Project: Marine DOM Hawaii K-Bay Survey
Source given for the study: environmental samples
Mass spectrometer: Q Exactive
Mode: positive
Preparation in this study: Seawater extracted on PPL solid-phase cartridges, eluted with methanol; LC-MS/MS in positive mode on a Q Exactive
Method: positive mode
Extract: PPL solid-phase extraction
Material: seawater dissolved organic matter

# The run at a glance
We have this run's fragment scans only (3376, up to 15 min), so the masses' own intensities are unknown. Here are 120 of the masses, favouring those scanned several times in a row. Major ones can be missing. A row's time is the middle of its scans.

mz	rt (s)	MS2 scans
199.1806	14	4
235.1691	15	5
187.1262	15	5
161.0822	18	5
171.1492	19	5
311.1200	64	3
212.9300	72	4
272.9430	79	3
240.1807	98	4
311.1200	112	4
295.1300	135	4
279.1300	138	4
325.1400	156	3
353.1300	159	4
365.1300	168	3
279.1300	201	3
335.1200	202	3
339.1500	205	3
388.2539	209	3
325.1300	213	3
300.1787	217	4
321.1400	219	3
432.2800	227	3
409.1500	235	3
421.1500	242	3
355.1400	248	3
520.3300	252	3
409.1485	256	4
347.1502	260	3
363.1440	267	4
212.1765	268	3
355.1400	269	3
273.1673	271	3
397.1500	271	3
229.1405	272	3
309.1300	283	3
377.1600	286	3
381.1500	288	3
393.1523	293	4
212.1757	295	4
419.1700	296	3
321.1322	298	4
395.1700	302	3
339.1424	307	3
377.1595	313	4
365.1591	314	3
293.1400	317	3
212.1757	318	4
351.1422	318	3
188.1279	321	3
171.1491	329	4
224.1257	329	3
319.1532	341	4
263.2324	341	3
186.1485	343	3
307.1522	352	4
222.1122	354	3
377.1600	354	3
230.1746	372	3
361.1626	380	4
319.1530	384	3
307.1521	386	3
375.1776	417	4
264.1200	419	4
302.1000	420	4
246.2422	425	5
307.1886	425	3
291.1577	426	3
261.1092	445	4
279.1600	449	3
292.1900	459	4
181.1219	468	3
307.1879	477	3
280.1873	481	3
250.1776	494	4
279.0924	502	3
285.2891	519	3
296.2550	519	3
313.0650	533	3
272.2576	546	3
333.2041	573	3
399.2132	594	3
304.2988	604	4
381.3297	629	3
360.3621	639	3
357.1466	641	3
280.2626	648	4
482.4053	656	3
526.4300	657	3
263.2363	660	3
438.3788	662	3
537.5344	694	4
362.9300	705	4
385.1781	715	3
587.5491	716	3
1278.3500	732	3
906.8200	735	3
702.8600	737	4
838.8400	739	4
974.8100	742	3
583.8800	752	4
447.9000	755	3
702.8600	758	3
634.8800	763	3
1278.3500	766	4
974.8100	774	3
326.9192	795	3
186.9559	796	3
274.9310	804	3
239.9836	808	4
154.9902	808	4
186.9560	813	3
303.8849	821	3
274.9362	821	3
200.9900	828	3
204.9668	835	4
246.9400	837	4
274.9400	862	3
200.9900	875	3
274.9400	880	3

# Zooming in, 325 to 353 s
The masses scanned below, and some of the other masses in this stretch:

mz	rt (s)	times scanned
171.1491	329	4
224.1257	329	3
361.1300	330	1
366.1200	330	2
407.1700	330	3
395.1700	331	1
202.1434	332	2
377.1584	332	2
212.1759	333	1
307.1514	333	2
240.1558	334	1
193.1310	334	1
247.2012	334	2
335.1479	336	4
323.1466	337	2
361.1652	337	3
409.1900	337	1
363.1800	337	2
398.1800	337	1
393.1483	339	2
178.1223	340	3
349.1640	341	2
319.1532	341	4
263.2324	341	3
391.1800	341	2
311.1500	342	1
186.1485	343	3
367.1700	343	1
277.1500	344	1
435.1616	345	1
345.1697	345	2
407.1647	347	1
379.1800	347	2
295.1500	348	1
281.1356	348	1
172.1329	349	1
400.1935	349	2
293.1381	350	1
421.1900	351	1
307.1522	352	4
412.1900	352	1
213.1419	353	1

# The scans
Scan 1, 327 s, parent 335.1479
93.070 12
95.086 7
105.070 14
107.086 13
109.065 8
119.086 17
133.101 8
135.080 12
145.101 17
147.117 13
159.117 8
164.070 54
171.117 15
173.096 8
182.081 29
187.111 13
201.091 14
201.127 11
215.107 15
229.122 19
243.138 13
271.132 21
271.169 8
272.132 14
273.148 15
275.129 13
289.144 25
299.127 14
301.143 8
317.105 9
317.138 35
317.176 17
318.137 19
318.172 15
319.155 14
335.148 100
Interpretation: The ion is C18H23O6+.
Annotated peaks:
335.148 precursor
317.138 C18H21O5+ (H2O lost)
299.127 C18H19O4+ (2 H2O lost)
289.144 C17H21O4+ (CH2O2 lost)
275.129 C16H19O4+ (C2H4O2 lost)
273.148 C17H21O3+ (CH2O3 lost)
271.132 C17H19O3+ (CH2O2 + H2O lost)
243.138 C16H19O2+ (C2H4O4 lost)
229.122 C15H17O2+ (C3H6O4 lost)
215.107 C14H15O2+ (C4H8O4 lost)
201.127 C14H17O+ (C4H6O5 lost)
201.091 C13H13O2+ (C5H10O4 lost)
187.111 C13H15O+ (C5H8O5 lost)
173.096 C12H13O+ (C6H10O5 lost)
171.117 C13H15+ (C5H8O6 lost)
159.117 C12H15+ (C6H8O6 lost)
147.117 C11H15+ (C7H8O6 lost)
145.101 C11H13+ (C7H10O6 lost)
135.080 C9H11O+
133.101 C10H13+
119.086 C9H11+
109.065 C7H9O+
107.086 C8H11+
105.070 C8H9+
95.086 C7H11+
93.070 C7H9+

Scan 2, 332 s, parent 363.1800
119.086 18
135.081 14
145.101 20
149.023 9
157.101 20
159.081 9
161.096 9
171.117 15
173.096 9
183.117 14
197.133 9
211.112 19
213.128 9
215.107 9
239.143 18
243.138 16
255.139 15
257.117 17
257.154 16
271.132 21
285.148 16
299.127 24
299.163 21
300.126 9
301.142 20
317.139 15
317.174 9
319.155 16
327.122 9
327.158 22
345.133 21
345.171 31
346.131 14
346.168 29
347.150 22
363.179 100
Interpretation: Likely formula C20H26O6 ([M+H]+, ion C20H27O6+).
Annotated peaks:
363.179 precursor
347.150 C19H23O6+ (CH4 lost)
345.171 C20H25O5+ (H2O lost)
327.158 C20H23O4+ (2 H2O lost)
319.155 C18H23O5+ (C2H4O lost)
317.174 C19H25O4+ (CH2O2 lost)
317.139 C18H21O5+ (C2H6O lost)
299.163 C19H23O3+ (CH2O2 + H2O lost)
299.127 C18H19O4+
285.148 C18H21O3+ (C2H6O3 lost)
271.132 C17H19O3+ (C3H8O3 lost)
257.154 C17H21O2+ (C3H6O4 lost)
257.117 C16H17O3+ (C4H10O3 lost)
255.139 C17H19O2+ (C3H8O4 lost)
243.138 C16H19O2+ (C4H8O4 lost)
239.143 C17H19O+ (C3H8O5 lost)
215.107 C14H15O2+ (C6H12O4 lost)
213.128 C15H17O+ (C5H10O5 lost)
211.112 C15H15O+ (C5H12O5 lost)
197.133 C15H17+ (C5H10O6 lost)
183.117 C14H15+ (C6H12O6 lost)
173.096 C12H13O+ (C8H14O5 lost)
171.117 C13H15+ (C7H12O6 lost)
161.096 C11H13O+
159.081 C11H11O+
157.101 C12H13+
149.023 C8H5O3+
145.101 C11H13+
135.081 C9H11O+
119.086 C9H11+

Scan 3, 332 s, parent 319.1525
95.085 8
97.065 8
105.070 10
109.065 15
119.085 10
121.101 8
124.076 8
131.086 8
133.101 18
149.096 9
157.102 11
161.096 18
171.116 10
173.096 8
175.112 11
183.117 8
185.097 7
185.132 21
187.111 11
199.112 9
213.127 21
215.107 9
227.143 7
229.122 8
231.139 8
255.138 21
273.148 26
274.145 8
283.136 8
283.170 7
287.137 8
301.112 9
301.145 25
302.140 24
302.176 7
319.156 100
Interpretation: Likely formula C18H22O5 ([M+H]+, ion C18H23O5+). This scan alone may not settle the call.
Annotated peaks:
319.156 precursor
301.145 C18H21O4+ (H2O lost)
273.148 C17H21O3+ (CH2O2 lost)
255.138 C17H19O2+ (CH2O2 + H2O lost)
231.139 C15H19O2+ (C3H4O3 lost)
229.122 C15H17O2+ (C3H6O3 lost)
227.143 C16H19O+ (C2H4O4 lost)
215.107 C14H15O2+ (C4H8O3 lost)
213.127 C15H17O+ (C3H6O4 lost)
199.112 C14H15O+ (C4H8O4 lost)
187.111 C13H15O+ (C5H8O4 lost)
185.132 C14H17+ (C4H6O5 lost)
185.097 C13H13O+ (C5H10O4 lost)
183.117 C14H15+ (C4H8O5 lost)
175.112 C12H15O+ (C6H8O4 lost)
173.096 C12H13O+ (C6H10O4 lost)
171.116 C13H15+ (C5H8O5 lost)
161.096 C11H13O+ (C7H10O4 lost)
157.102 C12H13+ (C6H10O5 lost)
149.096 C10H13O+ (C8H10O4 lost)
133.101 C10H13+ (C8H10O5 lost)
131.086 C10H11+ (C8H12O5 lost)
121.101 C9H13+ (C9H10O5 lost)
119.085 C9H11+
109.065 C7H9O+
105.070 C8H9+
97.065 C6H9O+
95.085 C7H11+

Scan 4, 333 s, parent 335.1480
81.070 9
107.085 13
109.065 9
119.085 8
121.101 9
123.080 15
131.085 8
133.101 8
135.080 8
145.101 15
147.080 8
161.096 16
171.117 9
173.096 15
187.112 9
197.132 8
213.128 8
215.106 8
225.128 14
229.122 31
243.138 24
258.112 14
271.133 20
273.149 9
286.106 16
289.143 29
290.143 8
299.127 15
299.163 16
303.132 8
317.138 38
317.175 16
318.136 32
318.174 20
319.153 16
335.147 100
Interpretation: Likely formula C18H22O6 ([M+H]+, ion C18H23O6+).
Annotated peaks:
335.147 precursor
317.138 C18H21O5+ (H2O lost)
299.127 C18H19O4+ (2 H2O lost)
289.143 C17H21O4+ (CH2O2 lost)
273.149 C17H21O3+ (CH2O3 lost)
271.133 C17H19O3+ (CH2O2 + H2O lost)
243.138 C16H19O2+ (C2H4O4 lost)
229.122 C15H17O2+ (C3H6O4 lost)
225.128 C16H17O+ (C2H6O5 lost)
215.106 C14H15O2+ (C4H8O4 lost)
213.128 C15H17O+ (C3H6O5 lost)
197.132 C15H17+ (C3H6O6 lost)
187.112 C13H15O+ (C5H8O5 lost)
173.096 C12H13O+ (C6H10O5 lost)
171.117 C13H15+ (C5H8O6 lost)
161.096 C11H13O+ (C7H10O5 lost)
147.080 C10H11O+ (C8H12O5 lost)
145.101 C11H13+ (C7H10O6 lost)
135.080 C9H11O+
133.101 C10H13+
131.085 C10H11+
123.080 C8H11O+
121.101 C9H13+
119.085 C9H11+
109.065 C7H9O+
107.085 C8H11+
81.070 C6H9+

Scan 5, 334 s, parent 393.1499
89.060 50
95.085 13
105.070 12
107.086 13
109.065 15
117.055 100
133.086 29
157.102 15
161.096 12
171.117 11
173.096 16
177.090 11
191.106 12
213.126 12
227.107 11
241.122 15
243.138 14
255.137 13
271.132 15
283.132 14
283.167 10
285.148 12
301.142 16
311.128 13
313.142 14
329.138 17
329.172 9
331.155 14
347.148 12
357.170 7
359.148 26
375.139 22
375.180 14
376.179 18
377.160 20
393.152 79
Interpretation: Small ions: 171.117 C13H15+, 157.102 C12H13+, 133.086 C6H13O3+, 117.055 C5H9O3+, 107.086 C8H11+, 105.070 C8H9+, 95.085 C7H11+, 89.060 C4H9O2+.

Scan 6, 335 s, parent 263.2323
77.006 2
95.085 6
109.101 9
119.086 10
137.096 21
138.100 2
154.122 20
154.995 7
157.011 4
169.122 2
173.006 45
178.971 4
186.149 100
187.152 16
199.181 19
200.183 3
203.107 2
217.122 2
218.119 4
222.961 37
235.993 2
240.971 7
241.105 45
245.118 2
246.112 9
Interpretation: Not annotated.

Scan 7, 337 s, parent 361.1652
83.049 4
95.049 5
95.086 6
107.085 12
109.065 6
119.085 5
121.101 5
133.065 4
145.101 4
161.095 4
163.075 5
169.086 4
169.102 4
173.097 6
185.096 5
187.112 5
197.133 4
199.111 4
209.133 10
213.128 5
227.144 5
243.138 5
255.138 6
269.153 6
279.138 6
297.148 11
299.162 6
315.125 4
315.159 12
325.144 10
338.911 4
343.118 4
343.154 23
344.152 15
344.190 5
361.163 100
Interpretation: Tentative composition C20H25O6+.
Annotated peaks:
361.163 precursor
343.154 C20H23O5+ (H2O lost)
325.144 C20H21O4+ (2 H2O lost)
315.159 C19H23O4+ (CH2O2 lost)
297.148 C19H21O3+ (CH2O2 + H2O lost)
279.138 C19H19O2+
269.153 C18H21O2+ (C2H4O4 lost)
255.138 C17H19O2+ (C3H6O4 lost)
243.138 C16H19O2+ (C4H6O4 lost)
213.128 C15H17O+ (C5H8O5 lost)
209.133 C16H17+ (C4H8O6 lost)
199.111 C14H15O+ (C6H10O5 lost)
197.133 C15H17+ (C5H8O6 lost)
187.112 C13H15O+ (C7H10O5 lost)
185.096 C13H13O+ (C7H12O5 lost)
173.097 C12H13O+ (C8H12O5 lost)
169.102 C13H13+ (C7H12O6 lost)
169.086 C9H13O3+ (C11H12O3 lost)
163.075 C10H11O2+ (C10H14O4 lost)
161.095 C11H13O+
145.101 C11H13+
133.065 C9H9O+
121.101 C9H13+
119.085 C9H11+
109.065 C7H9O+
107.085 C8H11+
95.086 C7H11+
95.049 C6H7O+
83.049 C5H7O+

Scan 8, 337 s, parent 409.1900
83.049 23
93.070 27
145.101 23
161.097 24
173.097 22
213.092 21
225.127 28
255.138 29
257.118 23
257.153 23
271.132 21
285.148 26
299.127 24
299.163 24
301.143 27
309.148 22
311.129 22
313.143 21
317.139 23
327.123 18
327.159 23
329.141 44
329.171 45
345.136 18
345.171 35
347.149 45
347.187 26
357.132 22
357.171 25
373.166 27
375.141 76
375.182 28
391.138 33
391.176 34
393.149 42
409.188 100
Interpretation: Small ions: 145.101 C11H13+, 93.070 C7H9+, 83.049 C5H7O+.

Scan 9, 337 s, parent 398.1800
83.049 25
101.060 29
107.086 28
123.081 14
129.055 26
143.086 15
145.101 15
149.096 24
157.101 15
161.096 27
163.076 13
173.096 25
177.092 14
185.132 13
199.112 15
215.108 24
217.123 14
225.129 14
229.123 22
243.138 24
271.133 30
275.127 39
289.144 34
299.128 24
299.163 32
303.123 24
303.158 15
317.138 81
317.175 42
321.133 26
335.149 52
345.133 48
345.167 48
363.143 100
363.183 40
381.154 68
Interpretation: Likely formula C19H24O8 ([M+NH4]+, ion C19H28NO8+).
Annotated peaks:
381.154 C19H25O8+ (NH3 lost)
363.143 C19H23O7+ (H2O + NH3 lost)
345.133 C19H21O6+ (2 H2O + NH3 lost)
335.149 C18H23O6+ (CH5NO2 lost)
321.133 C17H21O6+ (C2H7NO2 lost)
317.138 C18H21O5+
303.158 C18H23O4+ (CH5NO4 lost)
303.123 C17H19O5+
299.128 C18H19O4+
289.144 C17H21O4+ (C2H7NO4 lost)
275.127 C16H19O4+ (C3H9NO4 lost)
271.133 C17H19O3+
243.138 C16H19O2+ (C3H9NO6 lost)
229.123 C15H17O2+ (C4H11NO6 lost)
217.123 C14H17O2+ (C5H11NO6 lost)
215.108 C14H15O2+ (C5H13NO6 lost)
199.112 C14H15O+ (C5H13NO7 lost)
185.132 C14H17+
177.092 C11H13O2+
173.096 C12H13O+
163.076 C10H11O2+
161.096 C11H13O+
157.101 C12H13+
149.096 C10H13O+
145.101 C11H13+
143.086 C11H11+
129.055 C6H9O3+
123.081 C8H11O+
107.086 C8H11+
101.060 C5H9O2+
83.049 C5H7O+

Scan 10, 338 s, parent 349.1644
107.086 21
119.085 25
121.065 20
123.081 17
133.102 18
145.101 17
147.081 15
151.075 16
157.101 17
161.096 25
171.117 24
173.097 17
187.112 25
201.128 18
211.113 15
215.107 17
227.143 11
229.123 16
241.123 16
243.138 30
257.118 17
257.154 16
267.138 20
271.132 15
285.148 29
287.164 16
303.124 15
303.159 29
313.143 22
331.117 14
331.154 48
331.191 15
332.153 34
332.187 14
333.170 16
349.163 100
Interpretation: Likely formula C19H24O6 ([M+H]+, ion C19H25O6+).
Annotated peaks:
349.163 precursor
331.154 C19H23O5+ (H2O lost)
313.143 C19H21O4+ (2 H2O lost)
303.159 C18H23O4+ (CH2O2 lost)
303.124 C17H19O5+ (C2H6O lost)
287.164 C18H23O3+ (CH2O3 lost)
285.148 C18H21O3+ (CH2O2 + H2O lost)
271.132 C17H19O3+ (C2H6O3 lost)
267.138 C18H19O2+
257.154 C17H21O2+ (C2H4O4 lost)
257.118 C16H17O3+ (C3H8O3 lost)
243.138 C16H19O2+ (C3H6O4 lost)
241.123 C16H17O2+ (C3H8O4 lost)
229.123 C15H17O2+ (C4H8O4 lost)
227.143 C16H19O+ (C3H6O5 lost)
215.107 C14H15O2+ (C5H10O4 lost)
201.128 C14H17O+ (C5H8O5 lost)
187.112 C13H15O+ (C6H10O5 lost)
173.097 C12H13O+ (C7H12O5 lost)
171.117 C13H15+ (C6H10O6 lost)
161.096 C11H13O+ (C8H12O5 lost)
157.101 C12H13+ (C7H12O6 lost)
151.075 C9H11O2+ (C10H14O4 lost)
147.081 C10H11O+
145.101 C11H13+
133.102 C10H13+
123.081 C8H11O+
121.065 C8H9O+
119.085 C9H11+
107.086 C8H11+

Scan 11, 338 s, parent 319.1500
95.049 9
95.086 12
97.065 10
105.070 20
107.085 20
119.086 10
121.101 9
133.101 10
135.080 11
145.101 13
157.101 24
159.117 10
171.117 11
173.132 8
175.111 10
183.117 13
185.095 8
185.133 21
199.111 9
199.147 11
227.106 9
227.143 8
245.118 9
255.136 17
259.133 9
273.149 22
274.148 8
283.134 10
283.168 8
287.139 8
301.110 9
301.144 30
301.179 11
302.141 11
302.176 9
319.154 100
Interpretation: Small ions: 173.132 C13H17+, 159.117 C12H15+, 157.101 C12H13+, 145.101 C11H13+, 135.080 C9H11O+, 133.101 C10H13+, 121.101 C9H13+, 119.086 C9H11+, 107.085 C8H11+, 105.070 C8H9+, 97.065 C6H9O+, 95.086 C7H11+, 95.049 C6H7O+.

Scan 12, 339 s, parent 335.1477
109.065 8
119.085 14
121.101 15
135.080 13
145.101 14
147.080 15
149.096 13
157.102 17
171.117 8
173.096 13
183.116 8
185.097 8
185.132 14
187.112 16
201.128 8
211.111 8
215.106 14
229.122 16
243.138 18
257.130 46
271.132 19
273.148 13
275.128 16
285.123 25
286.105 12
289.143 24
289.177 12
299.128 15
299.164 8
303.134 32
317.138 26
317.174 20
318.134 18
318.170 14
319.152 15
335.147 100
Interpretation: Neutral losses: H2O to 317.138, 2 H2O to 299.128, CH2O2 to 289.143, CH2O2 + H2O to 271.132. Small ions: 171.117 C13H15+, 157.102 C12H13+, 149.096 C10H13O+, 145.101 C11H13+, 135.080 C9H11O+, 121.101 C9H13+, 119.085 C9H11+, 109.065 C7H9O+.

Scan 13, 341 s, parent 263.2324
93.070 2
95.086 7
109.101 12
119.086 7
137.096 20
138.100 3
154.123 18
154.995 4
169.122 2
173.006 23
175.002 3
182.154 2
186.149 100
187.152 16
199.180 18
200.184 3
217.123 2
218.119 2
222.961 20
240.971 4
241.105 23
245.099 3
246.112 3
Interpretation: No annotation.

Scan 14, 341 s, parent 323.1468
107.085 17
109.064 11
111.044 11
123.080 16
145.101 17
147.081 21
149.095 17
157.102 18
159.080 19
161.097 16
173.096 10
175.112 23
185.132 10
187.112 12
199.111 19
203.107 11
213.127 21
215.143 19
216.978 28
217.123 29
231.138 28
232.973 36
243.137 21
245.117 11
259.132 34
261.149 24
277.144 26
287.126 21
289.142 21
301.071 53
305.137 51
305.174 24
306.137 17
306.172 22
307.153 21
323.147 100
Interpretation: Likely formula C17H22O6 ([M+H]+, ion C17H23O6+). This scan alone may not settle the call.
Annotated peaks:
323.147 precursor
305.137 C17H21O5+ (H2O lost)
277.144 C16H21O4+ (CH2O2 lost)
261.149 C16H21O3+ (CH2O3 lost)
259.132 C16H19O3+ (CH2O2 + H2O lost)
245.117 C15H17O3+ (C2H6O3 lost)
231.138 C15H19O2+ (C2H4O4 lost)
217.123 C14H17O2+ (C3H6O4 lost)
215.143 C15H19O+ (C2H4O5 lost)
213.127 C15H17O+ (C2H6O5 lost)
203.107 C13H15O2+ (C4H8O4 lost)
199.111 C14H15O+ (C3H8O5 lost)
187.112 C13H15O+ (C4H8O5 lost)
185.132 C14H17+ (C3H6O6 lost)
175.112 C12H15O+ (C5H8O5 lost)
173.096 C12H13O+ (C5H10O5 lost)
161.097 C11H13O+ (C6H10O5 lost)
159.080 C11H11O+ (C6H12O5 lost)
157.102 C12H13+ (C5H10O6 lost)
149.095 C10H13O+ (C7H10O5 lost)
147.081 C10H11O+ (C7H12O5 lost)
145.101 C11H13+ (C6H10O6 lost)
123.080 C8H11O+
111.044 C6H7O2+
109.064 C7H9O+
107.085 C8H11+

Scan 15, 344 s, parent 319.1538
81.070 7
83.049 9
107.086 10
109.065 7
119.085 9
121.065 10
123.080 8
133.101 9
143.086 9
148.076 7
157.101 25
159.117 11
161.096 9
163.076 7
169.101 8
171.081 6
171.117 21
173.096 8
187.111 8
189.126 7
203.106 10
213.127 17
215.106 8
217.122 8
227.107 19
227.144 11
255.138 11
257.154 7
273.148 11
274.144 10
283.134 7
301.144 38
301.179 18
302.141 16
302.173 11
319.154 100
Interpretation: The ion is C18H23O5+.
Annotated peaks:
319.154 precursor
301.144 C18H21O4+ (H2O lost)
283.134 C18H19O3+ (2 H2O lost)
273.148 C17H21O3+ (CH2O2 lost)
257.154 C17H21O2+ (CH2O3 lost)
255.138 C17H19O2+ (CH2O2 + H2O lost)
227.144 C16H19O+ (C2H4O4 lost)
227.107 C15H15O2+ (C3H8O3 lost)
217.122 C14H17O2+ (C4H6O3 lost)
215.106 C14H15O2+ (C4H8O3 lost)
213.127 C15H17O+ (C3H6O4 lost)
203.106 C13H15O2+ (C5H8O3 lost)
173.096 C12H13O+ (C6H10O4 lost)
171.117 C13H15+ (C5H8O5 lost)
171.081 C12H11O+ (C6H12O4 lost)
169.101 C13H13+ (C5H10O5 lost)
163.076 C10H11O2+ (C8H12O3 lost)
161.096 C11H13O+ (C7H10O4 lost)
159.117 C12H15+ (C6H8O5 lost)
157.101 C12H13+ (C6H10O5 lost)
143.086 C11H11+ (C7H12O5 lost)
133.101 C10H13+ (C8H10O5 lost)
123.080 C8H11O+ (C10H12O4 lost)
121.065 C8H9O+ (C10H14O4 lost)
119.085 C9H11+
109.065 C7H9O+
107.086 C8H11+
83.049 C5H7O+
81.070 C6H9+

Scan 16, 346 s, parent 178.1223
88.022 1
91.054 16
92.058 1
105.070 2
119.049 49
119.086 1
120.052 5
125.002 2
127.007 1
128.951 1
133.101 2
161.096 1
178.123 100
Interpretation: The ion is C11H16NO+.
Annotated peaks:
178.123 precursor
133.101 C10H13+ (CH3NO lost)
119.049 C8H7O+ (C3H9N lost)
91.054 C7H7+ (C4H9NO lost)

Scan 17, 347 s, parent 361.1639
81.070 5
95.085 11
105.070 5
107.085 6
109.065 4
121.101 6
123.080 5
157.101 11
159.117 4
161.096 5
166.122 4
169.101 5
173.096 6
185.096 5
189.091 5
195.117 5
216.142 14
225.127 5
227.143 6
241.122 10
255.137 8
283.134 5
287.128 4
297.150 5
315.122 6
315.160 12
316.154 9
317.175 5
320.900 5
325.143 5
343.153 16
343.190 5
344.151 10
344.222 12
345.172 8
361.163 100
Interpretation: Neutral losses: H2O to 343.153, CO2 to 317.175, CH2O2 to 315.160, C2H6O to 315.122. Small ions: 169.101 C13H13+, 159.117 C12H15+, 157.101 C12H13+, 123.080 C8H11O+, 121.101 C9H13+, 107.085 C8H11+, 105.070 C8H9+, 95.085 C7H11+, 81.070 C6H9+.

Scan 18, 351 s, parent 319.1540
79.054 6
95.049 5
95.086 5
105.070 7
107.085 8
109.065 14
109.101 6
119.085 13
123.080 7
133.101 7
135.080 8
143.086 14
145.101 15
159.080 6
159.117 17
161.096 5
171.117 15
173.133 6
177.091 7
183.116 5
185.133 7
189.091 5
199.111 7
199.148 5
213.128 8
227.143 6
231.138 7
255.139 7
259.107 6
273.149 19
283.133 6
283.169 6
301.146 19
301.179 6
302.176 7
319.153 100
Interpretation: Likely formula C18H22O5 ([M+H]+, ion C18H23O5+).
Ranked candidates for C18H22O5 [M+H]+:
Laurycolactone A, CC1=CC(=O)C2(C)C1CC(=O)C1(C)C3C(=O)OC(C3C)C(O)C21 (0.19)
3-hydroxy-5,17-dioxo-4,5-secoestra-2,10-diene-3-oic acid, CC12CCC3C(=CC=C(O)C(=O)O)C(=O)CCC3C1CCC2=O (0.07)
not listed (0.74)
Annotated peaks:
319.153 precursor
283.133 C18H19O3+ (2 H2O lost)
273.149 C17H21O3+ (CH2O2 lost)
255.139 C17H19O2+ (CH2O2 + H2O lost)
231.138 C15H19O2+ (C3H4O3 lost)
227.143 C16H19O+ (C2H4O4 lost)
213.128 C15H17O+ (C3H6O4 lost)
199.148 C15H19+ (C3H4O5 lost)
199.111 C14H15O+ (C4H8O4 lost)
189.091 C12H13O2+ (C6H10O3 lost)
185.133 C14H17+ (C4H6O5 lost)
177.091 C11H13O2+ (C7H10O3 lost)
173.133 C13H17+ (C5H6O5 lost)
171.117 C13H15+ (C5H8O5 lost)
161.096 C11H13O+ (C7H10O4 lost)
159.117 C12H15+ (C6H8O5 lost)
159.080 C11H11O+ (C7H12O4 lost)
145.101 C11H13+ (C7H10O5 lost)
143.086 C11H11+ (C7H12O5 lost)
135.080 C9H11O+ (C9H12O4 lost)
133.101 C10H13+ (C8H10O5 lost)
123.080 C8H11O+ (C10H12O4 lost)
119.085 C9H11+
109.101 C8H13+
109.065 C7H9O+
107.085 C8H11+
105.070 C8H9+
95.086 C7H11+
95.049 C6H7O+
79.054 C6H7+

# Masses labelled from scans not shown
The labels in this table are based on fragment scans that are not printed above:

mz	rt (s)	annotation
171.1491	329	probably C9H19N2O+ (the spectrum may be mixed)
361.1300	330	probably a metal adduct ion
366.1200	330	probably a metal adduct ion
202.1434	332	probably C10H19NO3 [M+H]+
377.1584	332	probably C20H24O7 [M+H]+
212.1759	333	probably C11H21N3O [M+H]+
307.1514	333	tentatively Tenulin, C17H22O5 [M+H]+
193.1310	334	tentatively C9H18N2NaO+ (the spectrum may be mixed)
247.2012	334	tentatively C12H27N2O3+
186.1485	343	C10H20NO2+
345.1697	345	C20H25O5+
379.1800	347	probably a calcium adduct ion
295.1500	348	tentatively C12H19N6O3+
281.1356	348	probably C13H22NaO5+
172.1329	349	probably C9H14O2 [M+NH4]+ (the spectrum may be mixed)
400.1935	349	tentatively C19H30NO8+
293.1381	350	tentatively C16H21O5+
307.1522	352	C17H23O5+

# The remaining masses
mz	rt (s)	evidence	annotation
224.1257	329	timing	probably [M+Na]+ of the molecule that gives 202.1434 (C10H19NO3)
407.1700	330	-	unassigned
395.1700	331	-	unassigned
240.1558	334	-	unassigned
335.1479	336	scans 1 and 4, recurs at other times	probably C18H22O6 [M+H]+ (perhaps background, or a peak's tail)
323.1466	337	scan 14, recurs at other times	probably C17H22O6 [M+H]+ (perhaps background, or a peak's tail)
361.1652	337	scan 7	tentatively C20H25O6+
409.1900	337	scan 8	unassigned
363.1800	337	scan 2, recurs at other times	probably C20H26O6 [M+H]+ (perhaps background, or a peak's tail)
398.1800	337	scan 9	probably C19H24O8 [M+NH4]+
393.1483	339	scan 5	unassigned
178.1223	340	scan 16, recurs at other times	C11H16NO+ (perhaps background, or a peak's tail)
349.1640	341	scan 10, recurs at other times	probably C19H24O6 [M+H]+ (perhaps background, or a peak's tail)
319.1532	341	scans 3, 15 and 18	probably C18H22O5 [M+H]+
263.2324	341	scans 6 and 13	unassigned
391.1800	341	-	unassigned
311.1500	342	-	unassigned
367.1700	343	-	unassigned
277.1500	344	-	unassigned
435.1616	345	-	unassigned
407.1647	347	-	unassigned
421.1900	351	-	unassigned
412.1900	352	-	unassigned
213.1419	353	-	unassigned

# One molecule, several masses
- At 332 s, 2 masses probably come from one molecule, C10H19NO3: 202.1434 [M+H]+ and 224.1257 [M+Na]+.